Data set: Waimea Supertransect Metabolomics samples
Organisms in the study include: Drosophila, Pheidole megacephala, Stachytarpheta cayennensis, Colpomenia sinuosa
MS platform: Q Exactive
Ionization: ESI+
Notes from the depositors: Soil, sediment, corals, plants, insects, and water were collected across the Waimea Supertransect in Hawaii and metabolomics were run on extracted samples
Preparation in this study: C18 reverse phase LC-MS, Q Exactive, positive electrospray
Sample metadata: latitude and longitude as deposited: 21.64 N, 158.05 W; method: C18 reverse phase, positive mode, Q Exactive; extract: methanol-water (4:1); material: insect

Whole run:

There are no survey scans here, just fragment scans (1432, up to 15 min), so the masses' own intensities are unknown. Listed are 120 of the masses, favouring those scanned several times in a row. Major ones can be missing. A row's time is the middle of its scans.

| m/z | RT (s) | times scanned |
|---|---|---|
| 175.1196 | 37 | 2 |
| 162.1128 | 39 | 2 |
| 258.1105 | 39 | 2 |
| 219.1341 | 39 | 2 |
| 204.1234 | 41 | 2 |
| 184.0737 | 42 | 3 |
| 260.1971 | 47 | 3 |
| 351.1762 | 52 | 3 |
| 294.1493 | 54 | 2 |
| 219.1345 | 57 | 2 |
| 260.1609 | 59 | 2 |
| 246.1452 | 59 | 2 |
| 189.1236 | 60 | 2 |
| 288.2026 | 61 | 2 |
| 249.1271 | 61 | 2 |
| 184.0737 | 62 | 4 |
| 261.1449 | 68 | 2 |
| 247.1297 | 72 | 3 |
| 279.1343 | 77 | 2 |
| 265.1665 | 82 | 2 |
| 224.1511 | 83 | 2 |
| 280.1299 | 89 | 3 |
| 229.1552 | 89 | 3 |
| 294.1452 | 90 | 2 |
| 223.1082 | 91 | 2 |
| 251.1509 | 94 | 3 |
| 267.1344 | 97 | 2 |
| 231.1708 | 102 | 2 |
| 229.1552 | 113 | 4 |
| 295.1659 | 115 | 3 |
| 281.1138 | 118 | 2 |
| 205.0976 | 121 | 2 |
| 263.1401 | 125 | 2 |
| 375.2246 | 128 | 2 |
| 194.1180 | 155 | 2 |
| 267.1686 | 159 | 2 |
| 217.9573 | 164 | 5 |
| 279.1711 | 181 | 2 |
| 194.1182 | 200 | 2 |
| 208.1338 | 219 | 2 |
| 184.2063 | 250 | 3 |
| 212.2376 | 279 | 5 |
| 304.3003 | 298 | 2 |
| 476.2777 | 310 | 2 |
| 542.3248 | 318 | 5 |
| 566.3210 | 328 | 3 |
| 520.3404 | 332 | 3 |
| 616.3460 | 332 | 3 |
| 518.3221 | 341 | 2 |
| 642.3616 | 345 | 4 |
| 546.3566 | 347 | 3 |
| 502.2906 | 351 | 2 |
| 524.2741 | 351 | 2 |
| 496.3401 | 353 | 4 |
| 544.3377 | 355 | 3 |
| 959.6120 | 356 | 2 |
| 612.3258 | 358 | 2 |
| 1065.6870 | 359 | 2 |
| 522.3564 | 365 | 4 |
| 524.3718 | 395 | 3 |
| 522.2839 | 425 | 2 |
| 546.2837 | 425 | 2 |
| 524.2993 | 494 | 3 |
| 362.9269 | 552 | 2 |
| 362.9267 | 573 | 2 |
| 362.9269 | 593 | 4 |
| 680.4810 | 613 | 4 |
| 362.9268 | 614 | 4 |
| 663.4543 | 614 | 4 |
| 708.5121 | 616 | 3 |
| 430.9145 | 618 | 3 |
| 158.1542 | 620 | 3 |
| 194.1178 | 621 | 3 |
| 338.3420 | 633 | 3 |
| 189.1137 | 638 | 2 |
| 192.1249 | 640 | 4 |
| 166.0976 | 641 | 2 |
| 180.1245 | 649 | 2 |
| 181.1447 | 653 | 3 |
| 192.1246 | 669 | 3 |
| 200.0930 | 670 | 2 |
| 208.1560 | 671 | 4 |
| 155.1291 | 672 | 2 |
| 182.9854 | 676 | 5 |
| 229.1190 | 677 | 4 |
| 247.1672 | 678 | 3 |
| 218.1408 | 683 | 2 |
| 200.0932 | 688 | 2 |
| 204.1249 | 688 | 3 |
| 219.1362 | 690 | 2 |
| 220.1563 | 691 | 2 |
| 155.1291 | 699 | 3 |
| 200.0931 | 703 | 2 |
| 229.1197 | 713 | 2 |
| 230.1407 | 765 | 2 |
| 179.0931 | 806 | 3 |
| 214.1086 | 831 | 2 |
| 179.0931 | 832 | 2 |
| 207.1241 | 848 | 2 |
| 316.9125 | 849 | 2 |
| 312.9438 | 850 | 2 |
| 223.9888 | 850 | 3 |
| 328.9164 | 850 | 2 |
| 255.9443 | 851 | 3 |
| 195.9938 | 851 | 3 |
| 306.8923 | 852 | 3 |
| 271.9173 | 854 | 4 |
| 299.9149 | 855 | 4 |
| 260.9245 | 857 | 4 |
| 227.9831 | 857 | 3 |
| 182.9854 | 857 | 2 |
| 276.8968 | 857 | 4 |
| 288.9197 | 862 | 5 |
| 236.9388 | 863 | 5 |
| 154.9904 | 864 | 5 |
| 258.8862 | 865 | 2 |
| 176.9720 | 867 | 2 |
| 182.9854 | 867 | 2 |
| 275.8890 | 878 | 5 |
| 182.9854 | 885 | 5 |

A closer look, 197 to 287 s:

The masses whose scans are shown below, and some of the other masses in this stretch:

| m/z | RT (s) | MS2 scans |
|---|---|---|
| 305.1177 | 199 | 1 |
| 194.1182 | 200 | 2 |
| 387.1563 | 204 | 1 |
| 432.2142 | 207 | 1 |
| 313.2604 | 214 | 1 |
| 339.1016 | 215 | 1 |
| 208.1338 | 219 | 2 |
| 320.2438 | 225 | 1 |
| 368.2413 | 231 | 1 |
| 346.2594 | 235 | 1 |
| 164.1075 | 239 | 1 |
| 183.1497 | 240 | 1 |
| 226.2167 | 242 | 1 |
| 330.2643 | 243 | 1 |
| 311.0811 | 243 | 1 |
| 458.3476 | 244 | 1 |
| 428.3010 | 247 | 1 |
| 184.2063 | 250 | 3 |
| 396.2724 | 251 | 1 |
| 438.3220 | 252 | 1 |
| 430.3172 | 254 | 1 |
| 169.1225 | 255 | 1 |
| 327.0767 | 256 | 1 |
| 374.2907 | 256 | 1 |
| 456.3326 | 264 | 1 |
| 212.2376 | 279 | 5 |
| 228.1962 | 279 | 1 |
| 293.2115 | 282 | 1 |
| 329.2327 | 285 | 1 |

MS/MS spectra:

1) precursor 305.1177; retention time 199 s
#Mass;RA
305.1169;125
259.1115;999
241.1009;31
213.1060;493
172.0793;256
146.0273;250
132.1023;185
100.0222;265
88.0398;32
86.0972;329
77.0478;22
Ion C12H21N2O5S+, likely [M+H]+ of C12H20N2O5S; structure open. Estimated probability 0.99. Likely class: Carboxylic acids and derivatives.
Candidates for C12H20N2O5S [M+H]+, with the chance of each:
CCC(C)C(NC(=O)C1CSCC(C(=O)O)N1)C(=O)O (in silico) 0.05
CCC(C)C(NC(=O)C1CSC(C)(C(=O)O)N1)C(=O)O (in silico) 0.04
CCC(C)C(NC(=O)C1(C)NC(C(=O)O)CS1)C(=O)O (in silico) 0.03
not listed 0.88
Peak assignments:
305.1169 C12H21N2O5S+ (precursor)
259.1115 C11H19N2O3S+ (loss of CH2O2)
213.1060 C10H17N2OS+ (loss of C2H4O4)
172.0793 C8H14NOS+
146.0273 C5H8NO2S+
132.1023 C6H14NO2+
100.0222 C4H6NS+
86.0972 C5H12N+

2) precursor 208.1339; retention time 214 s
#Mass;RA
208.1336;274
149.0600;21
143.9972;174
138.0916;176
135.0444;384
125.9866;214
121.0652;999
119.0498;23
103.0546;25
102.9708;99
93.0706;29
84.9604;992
The ion is C12H18NO2+. Estimated probability 1.00. Likely class: Phenols.
Peak assignments:
208.1336 C12H18NO2+ (precursor)
138.0916 C8H12NO+ (loss of C4H6O)
135.0444 C8H7O2+ (loss of C4H11N)
121.0652 C8H9O+ (loss of C4H9NO)

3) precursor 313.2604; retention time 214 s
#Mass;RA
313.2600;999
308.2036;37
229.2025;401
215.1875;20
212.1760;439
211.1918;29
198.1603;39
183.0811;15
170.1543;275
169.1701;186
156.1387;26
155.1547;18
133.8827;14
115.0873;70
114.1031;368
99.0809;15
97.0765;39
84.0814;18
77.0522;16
By mass alone: 115.0873 C5H11N2O+, 114.1031 C5H12N3+, 97.0765 C5H9N2+.

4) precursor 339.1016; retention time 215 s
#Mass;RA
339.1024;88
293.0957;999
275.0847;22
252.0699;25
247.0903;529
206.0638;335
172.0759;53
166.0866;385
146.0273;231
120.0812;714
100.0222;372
Ion C15H19N2O5S+, likely [M+H]+ of C15H18N2O5S; structure open. Estimated probability 0.98. Likely class: Carboxylic acids and derivatives.
Candidates for C15H18N2O5S [M+H]+, with the chance of each:
CC1(C(=O)O)NC(C(=O)NC(Cc2ccccc2)C(=O)O)CS1 (in silico) 0.18
CC1(C(=O)NC(Cc2ccccc2)C(=O)O)NC(C(=O)O)CS1 (in silico) 0.03
not listed 0.79
Peak assignments:
339.1024 C15H19N2O5S+ (precursor)
247.0903 C13H15N2OS+ (loss of C2H4O4)
206.0638 C11H12NOS+
172.0759 C11H10NO+
166.0866 C9H12NO2+
146.0273 C5H8NO2S+
120.0812 C8H10N+
100.0222 C4H6NS+

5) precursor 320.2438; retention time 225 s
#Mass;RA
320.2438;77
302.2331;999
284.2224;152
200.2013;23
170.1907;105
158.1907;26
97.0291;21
Ion C16H34NO5+, likely [M+H]+ of C16H33NO5; structure open. Estimated probability 1.00. Likely class: Organooxygen compounds.
Peak assignments:
320.2438 C16H34NO5+ (precursor)
302.2331 C16H32NO4+ (loss of H2O)
284.2224 C16H30NO3+ (loss of 2 H2O)
170.1907 C11H24N+

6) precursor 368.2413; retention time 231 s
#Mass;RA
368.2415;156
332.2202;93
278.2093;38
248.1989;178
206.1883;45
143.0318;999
Best ion formula, uncertain: C18H35NNaO5+. Estimated probability 0.74.
Peak assignments:
368.2415 C18H35NNaO5+ (precursor)
248.1989 C14H27NNaO+
206.1883 C12H25NNa+
143.0318 C4H8NaO4+

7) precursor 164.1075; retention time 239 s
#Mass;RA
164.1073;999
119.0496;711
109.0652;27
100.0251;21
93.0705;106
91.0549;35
The ion is C10H14NO+. Estimated probability 1.00. Likely class: Benzene and substituted derivatives.
Peak assignments:
164.1073 C10H14NO+ (precursor)
119.0496 C8H7O+ (loss of C2H7N)
93.0705 C7H9+ (loss of C3H5NO)
91.0549 C7H7+ (loss of C3H7NO)

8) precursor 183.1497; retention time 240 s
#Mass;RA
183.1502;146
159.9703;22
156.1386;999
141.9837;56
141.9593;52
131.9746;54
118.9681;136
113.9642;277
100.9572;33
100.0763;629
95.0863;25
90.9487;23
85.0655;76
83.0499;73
Ion C10H19N2O+, likely [M+H]+ of C10H18N2O; structure open. Estimated probability 0.94.
Peak assignments:
183.1502 C10H19N2O+ (precursor)
156.1386 C9H18NO+ (loss of HCN)
100.0763 C5H10NO+ (loss of C5H9N)
85.0655 C5H9O+ (loss of C5H10N2)
83.0499 C5H7O+

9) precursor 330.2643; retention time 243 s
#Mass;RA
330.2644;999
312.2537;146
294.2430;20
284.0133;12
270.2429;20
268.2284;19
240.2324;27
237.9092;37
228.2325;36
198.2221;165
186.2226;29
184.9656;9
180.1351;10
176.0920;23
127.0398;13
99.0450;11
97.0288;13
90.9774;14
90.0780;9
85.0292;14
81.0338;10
The ion is C18H36NO4+. Estimated probability 0.99. Likely class: Organooxygen compounds.
Candidates for C18H37NO5 [M+H-H2O]+, with the chance of each:
2-(dodecylamino)-3,4,5,6-tetrahydroxyhexanal, CCCCCCCCCCCCNC(C=O)C(O)C(O)C(O)CO 0.11
CCCCCCCCCCCCNCC(O)C(O)C(O)C(O)C=O (in silico) 0.03
not listed 0.86
Peak assignments:
330.2644 C18H36NO4+ (precursor)
268.2284 C16H30NO2+ (loss of C2H6O2)
228.2325 C14H30NO+
198.2221 C13H28N+
186.2226 C12H28N+
176.0920 C7H14NO4+
127.0398 C6H7O3+
99.0450 C5H7O2+
97.0288 C5H5O2+
85.0292 C4H5O2+
81.0338 C5H5O+

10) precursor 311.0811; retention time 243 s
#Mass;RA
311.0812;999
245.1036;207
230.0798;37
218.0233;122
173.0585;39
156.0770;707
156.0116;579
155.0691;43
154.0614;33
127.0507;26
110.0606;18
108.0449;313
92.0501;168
Putatively Sulfadimethoxine (C12H14N4O4S, [M+H]+): COc1cc(NS(=O)(=O)c2ccc(N)cc2)nc(OC)n1. (Benzenoids / Benzene and substituted derivatives).
Peak assignments:
311.0812 C12H15N4O4S+ (precursor)
245.1036 C12H13N4O2+ (loss of H2O2S)
218.0233 C6H8N3O4S+ (loss of C6H7N)
156.0770 C6H10N3O2+
156.0116 C6H6NO2S+
154.0614 C6H8N3O2+
127.0507 C5H7N2O2+
110.0606 C6H8NO+
108.0449 C6H6NO+
92.0501 C6H6N+

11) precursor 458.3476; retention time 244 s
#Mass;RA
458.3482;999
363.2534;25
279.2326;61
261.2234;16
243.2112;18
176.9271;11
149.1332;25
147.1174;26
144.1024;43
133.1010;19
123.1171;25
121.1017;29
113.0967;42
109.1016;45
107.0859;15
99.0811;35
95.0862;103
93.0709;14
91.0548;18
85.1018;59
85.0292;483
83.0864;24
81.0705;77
acylcarnitine; CAR 18:1;O2; C25H47NO6; [M+H]+.
Peak assignments:
458.3482 C25H48NO6+ (precursor)
363.2534 C22H35O4+
279.2326 C18H31O2+
149.1332 C11H17+
147.1174 C11H15+
144.1024 C7H14NO2+
123.1171 C9H15+
121.1017 C9H13+
113.0967 C7H13O+
109.1016 C8H13+
99.0811 C6H11O+
95.0862 C7H11+
85.1018 C6H13+
85.0292 C4H5O2+
83.0864 C6H11+
81.0705 C6H9+

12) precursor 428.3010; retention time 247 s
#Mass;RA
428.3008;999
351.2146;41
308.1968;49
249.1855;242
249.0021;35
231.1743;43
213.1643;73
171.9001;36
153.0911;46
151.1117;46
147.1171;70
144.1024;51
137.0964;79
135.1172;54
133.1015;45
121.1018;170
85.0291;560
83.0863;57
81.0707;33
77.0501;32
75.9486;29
Lipid: CAR 16:2;O2 (C23H41NO6, [M+H]+).
Peak assignments:
428.3008 C23H42NO6+ (precursor)
249.1855 C16H25O2+
213.1643 C16H21+
153.0911 C9H13O2+
151.1117 C10H15O+
147.1171 C11H15+
144.1024 C7H14NO2+
137.0964 C9H13O+
135.1172 C10H15+
133.1015 C10H13+
121.1018 C9H13+
85.0291 C4H5O2+
83.0863 C6H11+
81.0707 C6H9+

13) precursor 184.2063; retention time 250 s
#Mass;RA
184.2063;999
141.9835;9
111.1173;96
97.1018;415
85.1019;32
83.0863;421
The ion is C12H26N+. Estimated probability 1.00. Likely class: Organonitrogen compounds.
Peak assignments:
184.2063 C12H26N+ (precursor)
111.1173 C8H15+ (loss of C4H11N)
97.1018 C7H13+ (loss of C5H13N)
85.1019 C6H13+ (loss of C6H13N)
83.0863 C6H11+

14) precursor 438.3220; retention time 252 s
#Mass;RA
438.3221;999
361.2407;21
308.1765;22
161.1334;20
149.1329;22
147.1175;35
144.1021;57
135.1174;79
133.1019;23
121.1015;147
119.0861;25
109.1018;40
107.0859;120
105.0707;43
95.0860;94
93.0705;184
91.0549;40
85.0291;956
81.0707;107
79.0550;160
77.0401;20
Lipid: CAR 18:3;O (C25H43NO5, [M+H]+).
Peak assignments:
438.3221 C25H44NO5+ (precursor)
144.1021 C7H14NO2+
135.1174 C10H15+
121.1015 C9H13+
109.1018 C8H13+
107.0859 C8H11+
105.0707 C8H9+
95.0860 C7H11+
93.0705 C7H9+
91.0549 C7H7+
85.0291 C4H5O2+
81.0707 C6H9+
79.0550 C6H7+

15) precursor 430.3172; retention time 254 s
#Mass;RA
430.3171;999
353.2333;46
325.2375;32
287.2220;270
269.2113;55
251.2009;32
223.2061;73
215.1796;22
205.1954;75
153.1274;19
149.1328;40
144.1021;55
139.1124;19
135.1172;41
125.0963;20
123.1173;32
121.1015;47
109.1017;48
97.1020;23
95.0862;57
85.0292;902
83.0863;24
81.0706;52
acylcarnitine; CAR 16:1;O2; C23H43NO6; [M+H]+.
Peak assignments:
430.3171 C23H44NO6+ (precursor)
353.2333 C20H33O5+
223.2061 C15H27O+
205.1954 C15H25+
149.1328 C11H17+
144.1021 C7H14NO2+
135.1172 C10H15+
121.1015 C9H13+
109.1017 C8H13+
95.0862 C7H11+
85.0292 C4H5O2+
81.0706 C6H9+

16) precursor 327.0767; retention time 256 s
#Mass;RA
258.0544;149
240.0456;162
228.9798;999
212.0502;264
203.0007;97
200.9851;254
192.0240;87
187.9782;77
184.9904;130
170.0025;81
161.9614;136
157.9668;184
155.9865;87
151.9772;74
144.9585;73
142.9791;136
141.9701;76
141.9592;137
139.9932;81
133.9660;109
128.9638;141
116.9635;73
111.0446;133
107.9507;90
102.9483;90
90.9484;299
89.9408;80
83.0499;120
Likely iron adduct ion: FeC13H21NO5+. Estimated probability 0.84.

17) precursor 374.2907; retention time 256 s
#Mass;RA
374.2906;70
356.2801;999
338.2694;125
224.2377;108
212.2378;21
Ion C20H40NO5+, likely [M+H]+ of C20H39NO5; structure open. Estimated probability 0.93. Likely class: Organooxygen compounds.
Candidates for C20H39NO5 [M+H]+, with the chance of each:
CCCCC=CCCCCCCCCNC(C=O)C(O)C(O)C(O)CO (in silico) 0.21
not listed 0.79
Peak assignments:
374.2906 C20H40NO5+ (precursor)
356.2801 C20H38NO4+ (loss of H2O)
338.2694 C20H36NO3+ (loss of 2 H2O)
224.2377 C15H30N+

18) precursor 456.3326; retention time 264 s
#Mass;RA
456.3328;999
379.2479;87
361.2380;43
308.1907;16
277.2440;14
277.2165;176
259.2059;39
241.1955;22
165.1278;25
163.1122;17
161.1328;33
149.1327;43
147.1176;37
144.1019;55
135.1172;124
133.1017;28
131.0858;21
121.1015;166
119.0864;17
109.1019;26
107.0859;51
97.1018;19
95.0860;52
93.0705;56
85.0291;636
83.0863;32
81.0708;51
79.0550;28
Level 3: CAR 18:2;O2 | C25H45NO6 | [M+H]+.
Peak assignments:
456.3328 C25H46NO6+ (precursor)
361.2380 C22H33O4+
161.1328 C12H17+
149.1327 C11H17+
147.1176 C11H15+
144.1019 C7H14NO2+
135.1172 C10H15+
133.1017 C10H13+
121.1015 C9H13+
109.1019 C8H13+
107.0859 C8H11+
95.0860 C7H11+
93.0705 C7H9+
85.0291 C4H5O2+
83.0863 C6H11+
81.0708 C6H9+
79.0550 C6H7+

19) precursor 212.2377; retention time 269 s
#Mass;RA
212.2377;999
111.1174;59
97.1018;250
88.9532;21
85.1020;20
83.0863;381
The ion is C14H30N+. Estimated probability 1.00.
Peak assignments:
212.2377 C14H30N+ (precursor)
111.1174 C8H15+
97.1018 C7H13+
85.1020 C6H13+
83.0863 C6H11+

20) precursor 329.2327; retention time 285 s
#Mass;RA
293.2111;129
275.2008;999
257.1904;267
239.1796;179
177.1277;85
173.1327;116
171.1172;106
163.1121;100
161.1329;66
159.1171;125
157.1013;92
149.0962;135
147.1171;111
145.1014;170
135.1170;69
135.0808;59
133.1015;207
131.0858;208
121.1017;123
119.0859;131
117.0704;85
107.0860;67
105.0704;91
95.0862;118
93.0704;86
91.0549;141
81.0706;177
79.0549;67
Best ion formula, uncertain: C18H33O5+. Estimated probability 0.79.
Peak assignments:
257.1904 C18H25O+
177.1277 C12H17O+
173.1327 C13H17+
171.1172 C13H15+
163.1121 C11H15O+
161.1329 C12H17+
159.1171 C12H15+
157.1013 C12H13+
149.0962 C10H13O+
147.1171 C11H15+
145.1014 C11H13+
135.1170 C10H15+
135.0808 C9H11O+
133.1015 C10H13+
131.0858 C10H11+
121.1017 C9H13+
119.0859 C9H11+
117.0704 C9H9+
107.0860 C8H11+
105.0704 C8H9+
95.0862 C7H11+
93.0704 C7H9+
91.0549 C7H7+
81.0706 C6H9+
79.0549 C6H7+

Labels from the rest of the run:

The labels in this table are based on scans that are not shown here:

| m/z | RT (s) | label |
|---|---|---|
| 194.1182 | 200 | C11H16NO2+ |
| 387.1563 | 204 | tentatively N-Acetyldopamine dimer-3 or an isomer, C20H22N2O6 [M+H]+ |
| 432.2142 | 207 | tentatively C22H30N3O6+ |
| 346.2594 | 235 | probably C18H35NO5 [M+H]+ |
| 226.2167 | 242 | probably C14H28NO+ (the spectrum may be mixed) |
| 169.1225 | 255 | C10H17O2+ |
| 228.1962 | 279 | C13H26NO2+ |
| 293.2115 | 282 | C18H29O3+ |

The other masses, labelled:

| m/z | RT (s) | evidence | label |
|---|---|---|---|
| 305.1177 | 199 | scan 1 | probably C12H20N2O5S [M+H]+ |
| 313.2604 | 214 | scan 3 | unknown |
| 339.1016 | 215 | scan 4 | probably C15H18N2O5S [M+H]+ |
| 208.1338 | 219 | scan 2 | C12H18NO2+ |
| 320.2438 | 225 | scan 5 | probably C16H33NO5 [M+H]+ |
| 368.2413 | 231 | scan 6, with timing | probably [M+Na]+ of the molecule that gives 346.2594 (C18H35NO5) |
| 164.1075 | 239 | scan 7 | C10H14NO+ |
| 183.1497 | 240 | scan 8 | probably C10H18N2O [M+H]+ |
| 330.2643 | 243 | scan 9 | C18H36NO4+ |
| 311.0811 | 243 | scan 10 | putatively Sulfadimethoxine, C12H14N4O4S [M+H]+, often an added standard |
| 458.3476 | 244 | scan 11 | CAR 18:1;O2, C25H47NO6 [M+H]+ |
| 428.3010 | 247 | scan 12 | CAR 16:2;O2, C23H41NO6 [M+H]+ |
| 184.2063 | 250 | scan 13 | C12H26N+ |
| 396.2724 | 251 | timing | probably [M+Na]+ of the molecule that gives 374.2907 (C20H39NO5) |
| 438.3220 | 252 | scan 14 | CAR 18:3;O, C25H43NO5 [M+H]+ |
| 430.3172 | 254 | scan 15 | CAR 16:1;O2, C23H43NO6 [M+H]+ |
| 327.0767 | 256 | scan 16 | probably an iron adduct ion |
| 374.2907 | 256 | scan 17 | probably C20H39NO5 [M+H]+ |
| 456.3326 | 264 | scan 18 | CAR 18:2;O2, C25H45NO6 [M+H]+ |
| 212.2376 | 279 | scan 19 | C14H30N+ |
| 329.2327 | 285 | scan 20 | tentatively C18H33O5+ |

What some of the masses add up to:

- At 235 s, 2 masses probably come from one molecule, C18H35NO5: 346.2594 [M+H]+ and 368.2413 [M+Na]+.
- At 256 s, 2 masses probably come from one molecule, C20H39NO5: 374.2907 [M+H]+ and 396.2724 [M+Na]+.